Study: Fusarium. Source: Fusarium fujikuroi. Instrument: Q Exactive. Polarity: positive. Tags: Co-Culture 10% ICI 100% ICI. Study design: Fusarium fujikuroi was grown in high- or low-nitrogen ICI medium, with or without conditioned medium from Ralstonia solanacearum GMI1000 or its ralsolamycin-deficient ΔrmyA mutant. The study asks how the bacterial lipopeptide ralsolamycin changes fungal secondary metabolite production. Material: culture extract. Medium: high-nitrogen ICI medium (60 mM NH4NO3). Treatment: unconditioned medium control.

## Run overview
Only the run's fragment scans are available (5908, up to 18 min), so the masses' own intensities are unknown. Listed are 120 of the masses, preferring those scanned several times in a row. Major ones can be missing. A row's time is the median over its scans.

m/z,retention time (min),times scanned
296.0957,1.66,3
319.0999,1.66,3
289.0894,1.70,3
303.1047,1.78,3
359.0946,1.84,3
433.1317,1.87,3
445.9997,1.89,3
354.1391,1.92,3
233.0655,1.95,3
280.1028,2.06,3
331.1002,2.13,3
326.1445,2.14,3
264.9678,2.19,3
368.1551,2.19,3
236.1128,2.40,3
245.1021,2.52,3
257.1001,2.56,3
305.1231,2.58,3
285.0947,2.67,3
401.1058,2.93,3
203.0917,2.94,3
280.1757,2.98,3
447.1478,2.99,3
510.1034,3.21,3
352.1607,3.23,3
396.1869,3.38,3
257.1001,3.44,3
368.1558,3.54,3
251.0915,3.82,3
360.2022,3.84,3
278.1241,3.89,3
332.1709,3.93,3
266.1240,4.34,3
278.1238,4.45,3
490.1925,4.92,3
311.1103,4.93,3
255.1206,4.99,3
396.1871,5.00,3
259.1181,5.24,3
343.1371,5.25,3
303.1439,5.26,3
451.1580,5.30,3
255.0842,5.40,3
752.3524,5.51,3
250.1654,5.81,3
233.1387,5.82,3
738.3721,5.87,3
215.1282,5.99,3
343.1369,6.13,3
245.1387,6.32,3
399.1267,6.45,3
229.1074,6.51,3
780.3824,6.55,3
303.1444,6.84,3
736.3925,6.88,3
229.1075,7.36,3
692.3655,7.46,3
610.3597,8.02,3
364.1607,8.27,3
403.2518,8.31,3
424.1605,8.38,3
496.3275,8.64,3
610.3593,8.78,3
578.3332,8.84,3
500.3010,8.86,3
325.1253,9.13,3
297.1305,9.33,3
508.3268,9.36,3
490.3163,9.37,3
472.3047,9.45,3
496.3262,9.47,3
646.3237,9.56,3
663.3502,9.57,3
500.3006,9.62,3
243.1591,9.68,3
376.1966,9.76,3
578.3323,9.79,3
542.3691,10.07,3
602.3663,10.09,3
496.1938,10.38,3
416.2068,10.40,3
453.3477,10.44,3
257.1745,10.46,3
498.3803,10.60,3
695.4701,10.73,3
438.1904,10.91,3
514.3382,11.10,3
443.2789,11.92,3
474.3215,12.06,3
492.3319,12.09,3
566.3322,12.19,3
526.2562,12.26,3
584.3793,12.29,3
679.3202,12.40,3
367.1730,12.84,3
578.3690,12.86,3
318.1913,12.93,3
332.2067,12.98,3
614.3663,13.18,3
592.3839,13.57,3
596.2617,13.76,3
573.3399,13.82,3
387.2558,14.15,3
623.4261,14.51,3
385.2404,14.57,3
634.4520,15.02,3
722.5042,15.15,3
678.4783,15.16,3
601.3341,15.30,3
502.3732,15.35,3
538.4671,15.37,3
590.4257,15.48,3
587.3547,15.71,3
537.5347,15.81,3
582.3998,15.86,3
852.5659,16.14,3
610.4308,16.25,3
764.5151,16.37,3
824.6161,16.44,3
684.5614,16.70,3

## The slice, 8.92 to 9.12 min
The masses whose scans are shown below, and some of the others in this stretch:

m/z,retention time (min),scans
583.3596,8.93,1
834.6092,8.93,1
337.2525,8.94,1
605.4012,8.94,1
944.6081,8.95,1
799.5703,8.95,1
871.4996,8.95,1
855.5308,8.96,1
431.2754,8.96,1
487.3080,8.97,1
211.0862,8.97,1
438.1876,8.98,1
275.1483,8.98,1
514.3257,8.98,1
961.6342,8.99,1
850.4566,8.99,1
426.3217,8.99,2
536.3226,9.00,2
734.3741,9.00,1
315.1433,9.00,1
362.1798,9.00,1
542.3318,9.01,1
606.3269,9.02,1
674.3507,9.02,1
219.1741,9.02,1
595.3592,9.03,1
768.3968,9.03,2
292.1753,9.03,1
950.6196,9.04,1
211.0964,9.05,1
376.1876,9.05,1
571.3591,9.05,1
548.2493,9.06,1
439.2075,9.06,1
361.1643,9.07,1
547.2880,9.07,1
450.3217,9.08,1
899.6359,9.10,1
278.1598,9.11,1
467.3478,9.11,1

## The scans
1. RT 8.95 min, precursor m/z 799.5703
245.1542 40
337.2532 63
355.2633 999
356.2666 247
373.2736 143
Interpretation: The ion is C48H79O9+. Another ion of the same compound would help confirm this. Estimated probability 0.91.
Assigned peaks:
  m/z 245.1542 C16H21O2+
  m/z 337.2532 C24H33O+
  m/z 355.2633 C24H35O2+
  m/z 373.2736 C24H37O3+

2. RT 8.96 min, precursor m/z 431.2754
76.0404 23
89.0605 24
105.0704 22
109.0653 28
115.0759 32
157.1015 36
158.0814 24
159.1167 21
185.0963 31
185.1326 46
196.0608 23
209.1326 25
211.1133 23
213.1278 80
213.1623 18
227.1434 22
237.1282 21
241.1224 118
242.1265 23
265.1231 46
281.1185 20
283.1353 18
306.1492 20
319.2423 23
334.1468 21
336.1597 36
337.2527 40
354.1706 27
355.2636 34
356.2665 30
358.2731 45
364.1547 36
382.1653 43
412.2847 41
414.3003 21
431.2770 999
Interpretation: The ion is C24H40NaO5+. Another ion of the same compound would help confirm this.

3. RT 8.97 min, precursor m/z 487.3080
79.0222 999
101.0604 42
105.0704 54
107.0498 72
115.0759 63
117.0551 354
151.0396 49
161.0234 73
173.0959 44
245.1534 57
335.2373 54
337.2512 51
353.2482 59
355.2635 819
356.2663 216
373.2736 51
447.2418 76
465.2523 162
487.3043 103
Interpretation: Low-mass fragments fit 117.0551 C5H9O3+, 115.0759 C6H11O2+, 107.0498 C7H7O+, 105.0704 C8H9+.

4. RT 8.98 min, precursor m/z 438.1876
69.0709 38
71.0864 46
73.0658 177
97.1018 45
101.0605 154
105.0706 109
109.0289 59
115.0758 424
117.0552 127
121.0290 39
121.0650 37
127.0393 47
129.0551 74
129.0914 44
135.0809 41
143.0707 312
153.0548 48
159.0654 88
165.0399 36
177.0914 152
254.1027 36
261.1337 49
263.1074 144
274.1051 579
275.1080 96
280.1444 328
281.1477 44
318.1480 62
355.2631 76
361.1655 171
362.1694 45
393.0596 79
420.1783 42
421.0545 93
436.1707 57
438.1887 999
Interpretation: Ion formula probably C23H29NNaO6+. Estimated probability 0.53.
Assigned peaks:
  m/z 69.0709 C5H9+
  m/z 71.0864 C5H11+
  m/z 73.0658 C4H9O+
  m/z 97.1018 C7H13+
  m/z 101.0605 C5H9O2+
  m/z 105.0706 C8H9+
  m/z 109.0289 C6H5O2+
  m/z 115.0758 C6H11O2+
  m/z 117.0552 C5H9O3+
  m/z 121.0290 C7H5O2+
  m/z 121.0650 C8H9O+
  m/z 127.0393 C6H7O3+
  m/z 129.0551 C6H9O3+
  m/z 129.0914 C7H13O2+
  m/z 135.0809 C9H11O+
  m/z 153.0548 C8H9O3+
  m/z 159.0654 C7H11O4+
  m/z 165.0399 C5H9O6+
  m/z 177.0914 C11H13O2+
  m/z 254.1027 C12H16NO5+
  m/z 261.1337 C12H21O6+
  m/z 263.1074 C18H15O2+
  m/z 274.1051 C13H17NNaO4+
  m/z 280.1444 C17H21NaO2+•
  m/z 318.1480 C19H21NNaO2+
  m/z 420.1783 C23H27NNaO5+
  m/z 438.1887 C23H29NNaO6+ precursor

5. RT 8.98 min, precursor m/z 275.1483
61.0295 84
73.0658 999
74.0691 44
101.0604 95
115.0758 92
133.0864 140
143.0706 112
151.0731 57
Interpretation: Ion formula probably C13H23O6+. Estimated probability 0.63.
Assigned peaks:
  m/z 61.0295 C2H5O2+
  m/z 73.0658 C4H9O+
  m/z 101.0604 C5H9O2+
  m/z 115.0758 C6H11O2+
  m/z 133.0864 C6H13O3+

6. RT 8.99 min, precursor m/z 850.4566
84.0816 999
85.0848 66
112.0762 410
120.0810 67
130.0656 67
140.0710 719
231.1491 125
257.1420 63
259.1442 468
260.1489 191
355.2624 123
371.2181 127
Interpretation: Low-mass fragments fit 130.0656 C9H8N+, 120.0810 C8H10N+, 84.0816 C5H10N+.

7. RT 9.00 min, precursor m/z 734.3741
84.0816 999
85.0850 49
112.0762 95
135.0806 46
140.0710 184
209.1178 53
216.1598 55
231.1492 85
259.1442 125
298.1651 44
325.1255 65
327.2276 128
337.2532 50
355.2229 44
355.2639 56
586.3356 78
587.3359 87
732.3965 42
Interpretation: Low-mass fragments fit 112.0762 C6H10NO+, 84.0816 C5H10N+.

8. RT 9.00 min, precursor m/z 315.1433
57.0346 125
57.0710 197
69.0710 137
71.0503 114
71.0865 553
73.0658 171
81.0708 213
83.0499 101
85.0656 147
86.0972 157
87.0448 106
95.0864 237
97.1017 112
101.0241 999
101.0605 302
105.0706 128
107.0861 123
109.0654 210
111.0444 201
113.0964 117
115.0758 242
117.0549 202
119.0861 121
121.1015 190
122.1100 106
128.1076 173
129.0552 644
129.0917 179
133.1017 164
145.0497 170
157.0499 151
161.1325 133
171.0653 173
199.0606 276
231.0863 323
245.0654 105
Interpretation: Low-mass fragments fit 161.1325 C12H17+, 133.1017 C10H13+, 129.0917 C7H13O2+, 129.0552 C6H9O3+, 128.1076 C7H14NO+, 121.1015 C9H13+, 119.0861 C9H11+, 117.0549 C5H9O3+, 109.0654 C7H9O+, 107.0861 C8H11+, 105.0706 C8H9+, 101.0605 C5H9O2+, 101.0241 C4H5O3+, 97.1017 C7H13+, 95.0864 C7H11+, 87.0448 C4H7O2+, 86.0972 C5H12N+, 85.0656 C5H9O+, 83.0499 C5H7O+, 81.0708 C6H9+, 73.0658 C4H9O+, 71.0865 C5H11+, 71.0503 C4H7O+, 69.0710 C5H9+, 57.0346 C3H5O+.

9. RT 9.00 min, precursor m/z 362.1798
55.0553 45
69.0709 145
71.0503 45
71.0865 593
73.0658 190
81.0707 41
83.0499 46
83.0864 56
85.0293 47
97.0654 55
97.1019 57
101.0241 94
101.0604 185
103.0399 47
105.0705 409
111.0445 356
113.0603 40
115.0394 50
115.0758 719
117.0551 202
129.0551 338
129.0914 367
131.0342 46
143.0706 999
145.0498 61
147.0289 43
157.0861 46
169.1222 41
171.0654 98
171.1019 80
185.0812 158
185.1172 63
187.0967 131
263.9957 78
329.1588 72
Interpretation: Ion C16H28NO8+, likely [M+NH4]+ of C16H24O8; structure open. A better scan would help confirm this. Estimated probability 0.84.
Assigned peaks:
  m/z 55.0553 C4H7+
  m/z 69.0709 C5H9+
  m/z 71.0503 C4H7O+
  m/z 71.0865 C5H11+
  m/z 73.0658 C4H9O+
  m/z 81.0707 C6H9+
  m/z 83.0499 C5H7O+
  m/z 83.0864 C6H11+
  m/z 85.0293 C4H5O2+
  m/z 97.0654 C6H9O+
  m/z 97.1019 C7H13+
  m/z 101.0241 C4H5O3+
  m/z 101.0604 C5H9O2+
  m/z 103.0399 C4H7O3+
  m/z 105.0705 C8H9+
  m/z 111.0445 C6H7O2+
  m/z 113.0603 C6H9O2+
  m/z 115.0394 C5H7O3+
  m/z 115.0758 C6H11O2+
  m/z 117.0551 C5H9O3+
  m/z 129.0551 C6H9O3+
  m/z 129.0914 C7H13O2+
  m/z 131.0342 C5H7O4+
  m/z 145.0498 C6H9O4+
  m/z 147.0289 C5H7O5+
  m/z 157.0861 C8H13O3+
  m/z 169.1222 C10H17O2+
  m/z 171.0654 C8H11O4+
  m/z 171.1019 C9H15O3+
  m/z 185.0812 C9H13O4+
  m/z 185.1172 C10H17O3+
  m/z 187.0967 C9H15O4+

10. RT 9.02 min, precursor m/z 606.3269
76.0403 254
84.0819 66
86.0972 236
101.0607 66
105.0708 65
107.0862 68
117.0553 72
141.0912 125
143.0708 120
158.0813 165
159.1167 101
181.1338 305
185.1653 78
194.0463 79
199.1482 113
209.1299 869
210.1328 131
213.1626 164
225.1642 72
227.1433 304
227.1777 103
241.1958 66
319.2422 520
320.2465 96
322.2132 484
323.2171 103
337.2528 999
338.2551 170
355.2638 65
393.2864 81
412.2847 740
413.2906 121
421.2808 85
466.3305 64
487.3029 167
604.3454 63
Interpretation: Ion C32H48NO10+, likely [M+H-2H2O]+ of C32H51NO12; structure open. Estimated probability 0.75. Likely class: Steroids and steroid derivatives.
Assigned peaks:
  m/z 76.0403 C2H6NO2+
  m/z 84.0819 C5H10N+
  m/z 86.0972 C5H12N+
  m/z 101.0607 C5H9O2+
  m/z 105.0708 C8H9+
  m/z 107.0862 C8H11+
  m/z 117.0553 C5H9O3+
  m/z 141.0912 C8H13O2+
  m/z 158.0813 C7H12NO3+
  m/z 159.1167 C12H15+
  m/z 194.0463 C9H8NO4+
  m/z 199.1482 C15H19+
  m/z 225.1642 C17H21+
  m/z 227.1433 C16H19O+
  m/z 241.1958 C18H25+
  m/z 319.2422 C24H31+
  m/z 337.2528 C24H33O+
  m/z 355.2638 C24H35O2+
  m/z 393.2864 C20H41O7+
  m/z 412.2847 C26H38NO3+
  m/z 421.2808 C21H41O8+

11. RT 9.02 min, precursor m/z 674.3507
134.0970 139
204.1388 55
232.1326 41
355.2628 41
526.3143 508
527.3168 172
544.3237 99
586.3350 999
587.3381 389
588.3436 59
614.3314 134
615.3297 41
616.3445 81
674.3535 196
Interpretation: Mass differences fit C2H4O2 to 614.3314. Low-mass fragments fit 134.0970 C9H12N+.

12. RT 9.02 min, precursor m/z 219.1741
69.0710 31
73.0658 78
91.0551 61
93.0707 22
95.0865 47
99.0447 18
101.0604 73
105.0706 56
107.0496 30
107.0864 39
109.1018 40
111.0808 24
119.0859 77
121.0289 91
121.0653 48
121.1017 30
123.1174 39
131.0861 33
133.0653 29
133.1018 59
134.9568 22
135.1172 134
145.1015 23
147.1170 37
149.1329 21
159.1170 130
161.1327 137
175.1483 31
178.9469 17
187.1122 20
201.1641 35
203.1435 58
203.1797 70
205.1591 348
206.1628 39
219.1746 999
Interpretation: The ion is C15H23O+. Estimated probability 1.00.
Assigned peaks:
  m/z 69.0710 C5H9+
  m/z 73.0658 C4H9O+
  m/z 91.0551 C7H7+
  m/z 93.0707 C7H9+
  m/z 95.0865 C7H11+
  m/z 105.0706 C8H9+
  m/z 107.0496 C7H7O+
  m/z 107.0864 C8H11+
  m/z 109.1018 C8H13+
  m/z 111.0808 C7H11O+
  m/z 119.0859 C9H11+
  m/z 121.0653 C8H9O+
  m/z 121.1017 C9H13+
  m/z 123.1174 C9H15+
  m/z 131.0861 C10H11+
  m/z 133.0653 C9H9O+
  m/z 133.1018 C10H13+
  m/z 135.1172 C10H15+
  m/z 145.1015 C11H13+
  m/z 147.1170 C11H15+
  m/z 149.1329 C11H17+
  m/z 159.1170 C12H15+
  m/z 161.1327 C12H17+
  m/z 175.1483 C13H19+
  m/z 201.1641 C15H21+
  m/z 203.1435 C14H19O+
  m/z 205.1591 C14H21O+
  m/z 219.1746 C15H23O+ precursor
Candidates for C15H24O2 [M+H-H2O]+, with the chance of each:
  2,6-di-tert-butyl-4-methoxyphenol, COc1cc(C(C)(C)C)c(O)c(C(C)(C)C)c1 12%
  3,5-Di-tert-butyl-4-hydroxybenzyl alcohol, CC(C)(C)c1cc(CO)cc(C(C)(C)C)c1O 10%
  none of these 78%

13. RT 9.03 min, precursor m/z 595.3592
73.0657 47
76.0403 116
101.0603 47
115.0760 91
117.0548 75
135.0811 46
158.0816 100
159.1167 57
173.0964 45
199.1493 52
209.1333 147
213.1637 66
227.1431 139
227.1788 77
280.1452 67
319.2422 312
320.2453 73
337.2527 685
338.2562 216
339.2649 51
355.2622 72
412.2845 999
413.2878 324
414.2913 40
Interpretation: Low-mass fragments fit 159.1167 C12H15+, 117.0548 C5H9O3+, 115.0760 C6H11O2+, 76.0403 C2H6NO2+. Tentative formulas, best first: C31H51N2O9+ 0.16.

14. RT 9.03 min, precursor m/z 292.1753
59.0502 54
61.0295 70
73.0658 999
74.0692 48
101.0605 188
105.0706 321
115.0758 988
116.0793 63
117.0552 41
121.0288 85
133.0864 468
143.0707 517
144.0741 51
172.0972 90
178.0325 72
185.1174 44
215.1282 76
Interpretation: Ion C13H26NO6+, likely [M+NH4]+ of C13H22O6; structure open. Estimated probability 0.96.
Assigned peaks:
  m/z 59.0502 C3H7O+
  m/z 61.0295 C2H5O2+
  m/z 73.0658 C4H9O+
  m/z 101.0605 C5H9O2+
  m/z 105.0706 C8H9+
  m/z 115.0758 C6H11O2+
  m/z 117.0552 C5H9O3+
  m/z 121.0288 C7H5O2+
  m/z 133.0864 C6H13O3+
  m/z 172.0972 C8H14NO3+
  m/z 185.1174 C10H17O3+
  m/z 215.1282 C11H19O4+

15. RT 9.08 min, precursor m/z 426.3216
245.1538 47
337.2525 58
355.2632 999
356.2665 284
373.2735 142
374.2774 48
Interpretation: [M+NH4]+ of cholic acid (C24H40O5); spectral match. C12(C)C(O)CC3C(C(O)CC4CC(O)CCC43C)C1CCC2C(C)CCC(=O)O.
Assigned peaks:
  m/z 337.2525 C24H33O+
  m/z 355.2632 C24H35O2+

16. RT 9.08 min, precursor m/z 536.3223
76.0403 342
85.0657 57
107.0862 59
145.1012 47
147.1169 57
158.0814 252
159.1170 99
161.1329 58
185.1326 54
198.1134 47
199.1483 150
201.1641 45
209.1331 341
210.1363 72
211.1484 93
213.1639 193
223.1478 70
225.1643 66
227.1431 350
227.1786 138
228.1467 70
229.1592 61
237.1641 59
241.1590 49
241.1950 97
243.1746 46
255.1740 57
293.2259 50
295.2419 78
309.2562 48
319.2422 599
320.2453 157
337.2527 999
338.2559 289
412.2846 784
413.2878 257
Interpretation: Low-mass fragments fit 161.1329 C12H17+, 159.1170 C12H15+, 147.1169 C11H15+, 107.0862 C8H11+, 85.0657 C5H9O+, 76.0403 C2H6NO2+.

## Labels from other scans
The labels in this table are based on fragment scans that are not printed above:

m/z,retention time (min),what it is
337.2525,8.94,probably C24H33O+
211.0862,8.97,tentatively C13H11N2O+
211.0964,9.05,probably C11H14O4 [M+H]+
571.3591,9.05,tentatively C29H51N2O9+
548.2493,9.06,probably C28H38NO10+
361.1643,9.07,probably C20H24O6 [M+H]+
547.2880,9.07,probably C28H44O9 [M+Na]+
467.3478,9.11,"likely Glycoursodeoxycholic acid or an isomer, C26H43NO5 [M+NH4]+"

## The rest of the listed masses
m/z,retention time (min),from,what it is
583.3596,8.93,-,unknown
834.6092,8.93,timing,probably [2M+NH4]+ of the molecule that gives 426.3217 (putatively cholic acid)
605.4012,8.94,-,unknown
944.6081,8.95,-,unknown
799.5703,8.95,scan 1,probably C48H79O9+
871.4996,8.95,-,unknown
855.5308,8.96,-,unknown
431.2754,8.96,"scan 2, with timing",probably [M+Na]+ of the molecule that gives 426.3217 (putatively cholic acid)
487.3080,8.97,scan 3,unknown
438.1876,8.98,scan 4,tentatively C23H29NNaO6+
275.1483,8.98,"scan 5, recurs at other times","tentatively C13H23O6+ (perhaps background, or a peak's tail)"
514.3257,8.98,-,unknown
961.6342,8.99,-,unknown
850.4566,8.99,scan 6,unknown
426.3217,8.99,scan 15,"putatively cholic acid, C24H40O5 [M+NH4]+"
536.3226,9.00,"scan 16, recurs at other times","unknown (perhaps background, or a peak's tail)"
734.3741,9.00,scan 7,unknown
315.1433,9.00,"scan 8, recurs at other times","unknown (perhaps background, or a peak's tail)"
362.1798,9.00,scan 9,probably C16H24O8 [M+NH4]+
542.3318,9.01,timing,probably [M+NH4]+ of the molecule that gives 547.2880 (C28H44O9)
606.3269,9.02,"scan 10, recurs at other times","probably C32H51NO12 [M+H-2H2O]+ (perhaps background, or a peak's tail)"
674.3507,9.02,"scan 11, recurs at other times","unknown (perhaps background, or a peak's tail)"
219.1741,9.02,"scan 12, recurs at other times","C15H23O+ (perhaps background, or a peak's tail)"
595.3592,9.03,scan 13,unknown
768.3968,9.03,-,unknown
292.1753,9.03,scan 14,probably C13H22O6 [M+NH4]+
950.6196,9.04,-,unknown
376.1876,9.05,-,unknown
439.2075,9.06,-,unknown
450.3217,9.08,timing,probably [M+H]+ of the molecule that gives 467.3478 (likely Glycoursodeoxycholic acid or an isomer)
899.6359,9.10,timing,probably [2M+H]+ of the molecule that gives 467.3478 (likely Glycoursodeoxycholic acid or an isomer)
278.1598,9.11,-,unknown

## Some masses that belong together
- At 8.99 min, 3 masses probably come from one molecule, putatively cholic acid (C24H40O5): 426.3217 [M+NH4]+, 431.2754 [M+Na]+ and 834.6092 [2M+NH4]+.
- At 9.07 min, 2 masses probably come from one molecule, C28H44O9: 547.2880 [M+Na]+ and 542.3318 [M+NH4]+.
- At 9.11 min, 3 masses probably come from one molecule, likely Glycoursodeoxycholic acid or an isomer (C26H43NO5): 467.3478 [M+NH4]+, 450.3217 [M+H]+ and 899.6359 [2M+H]+.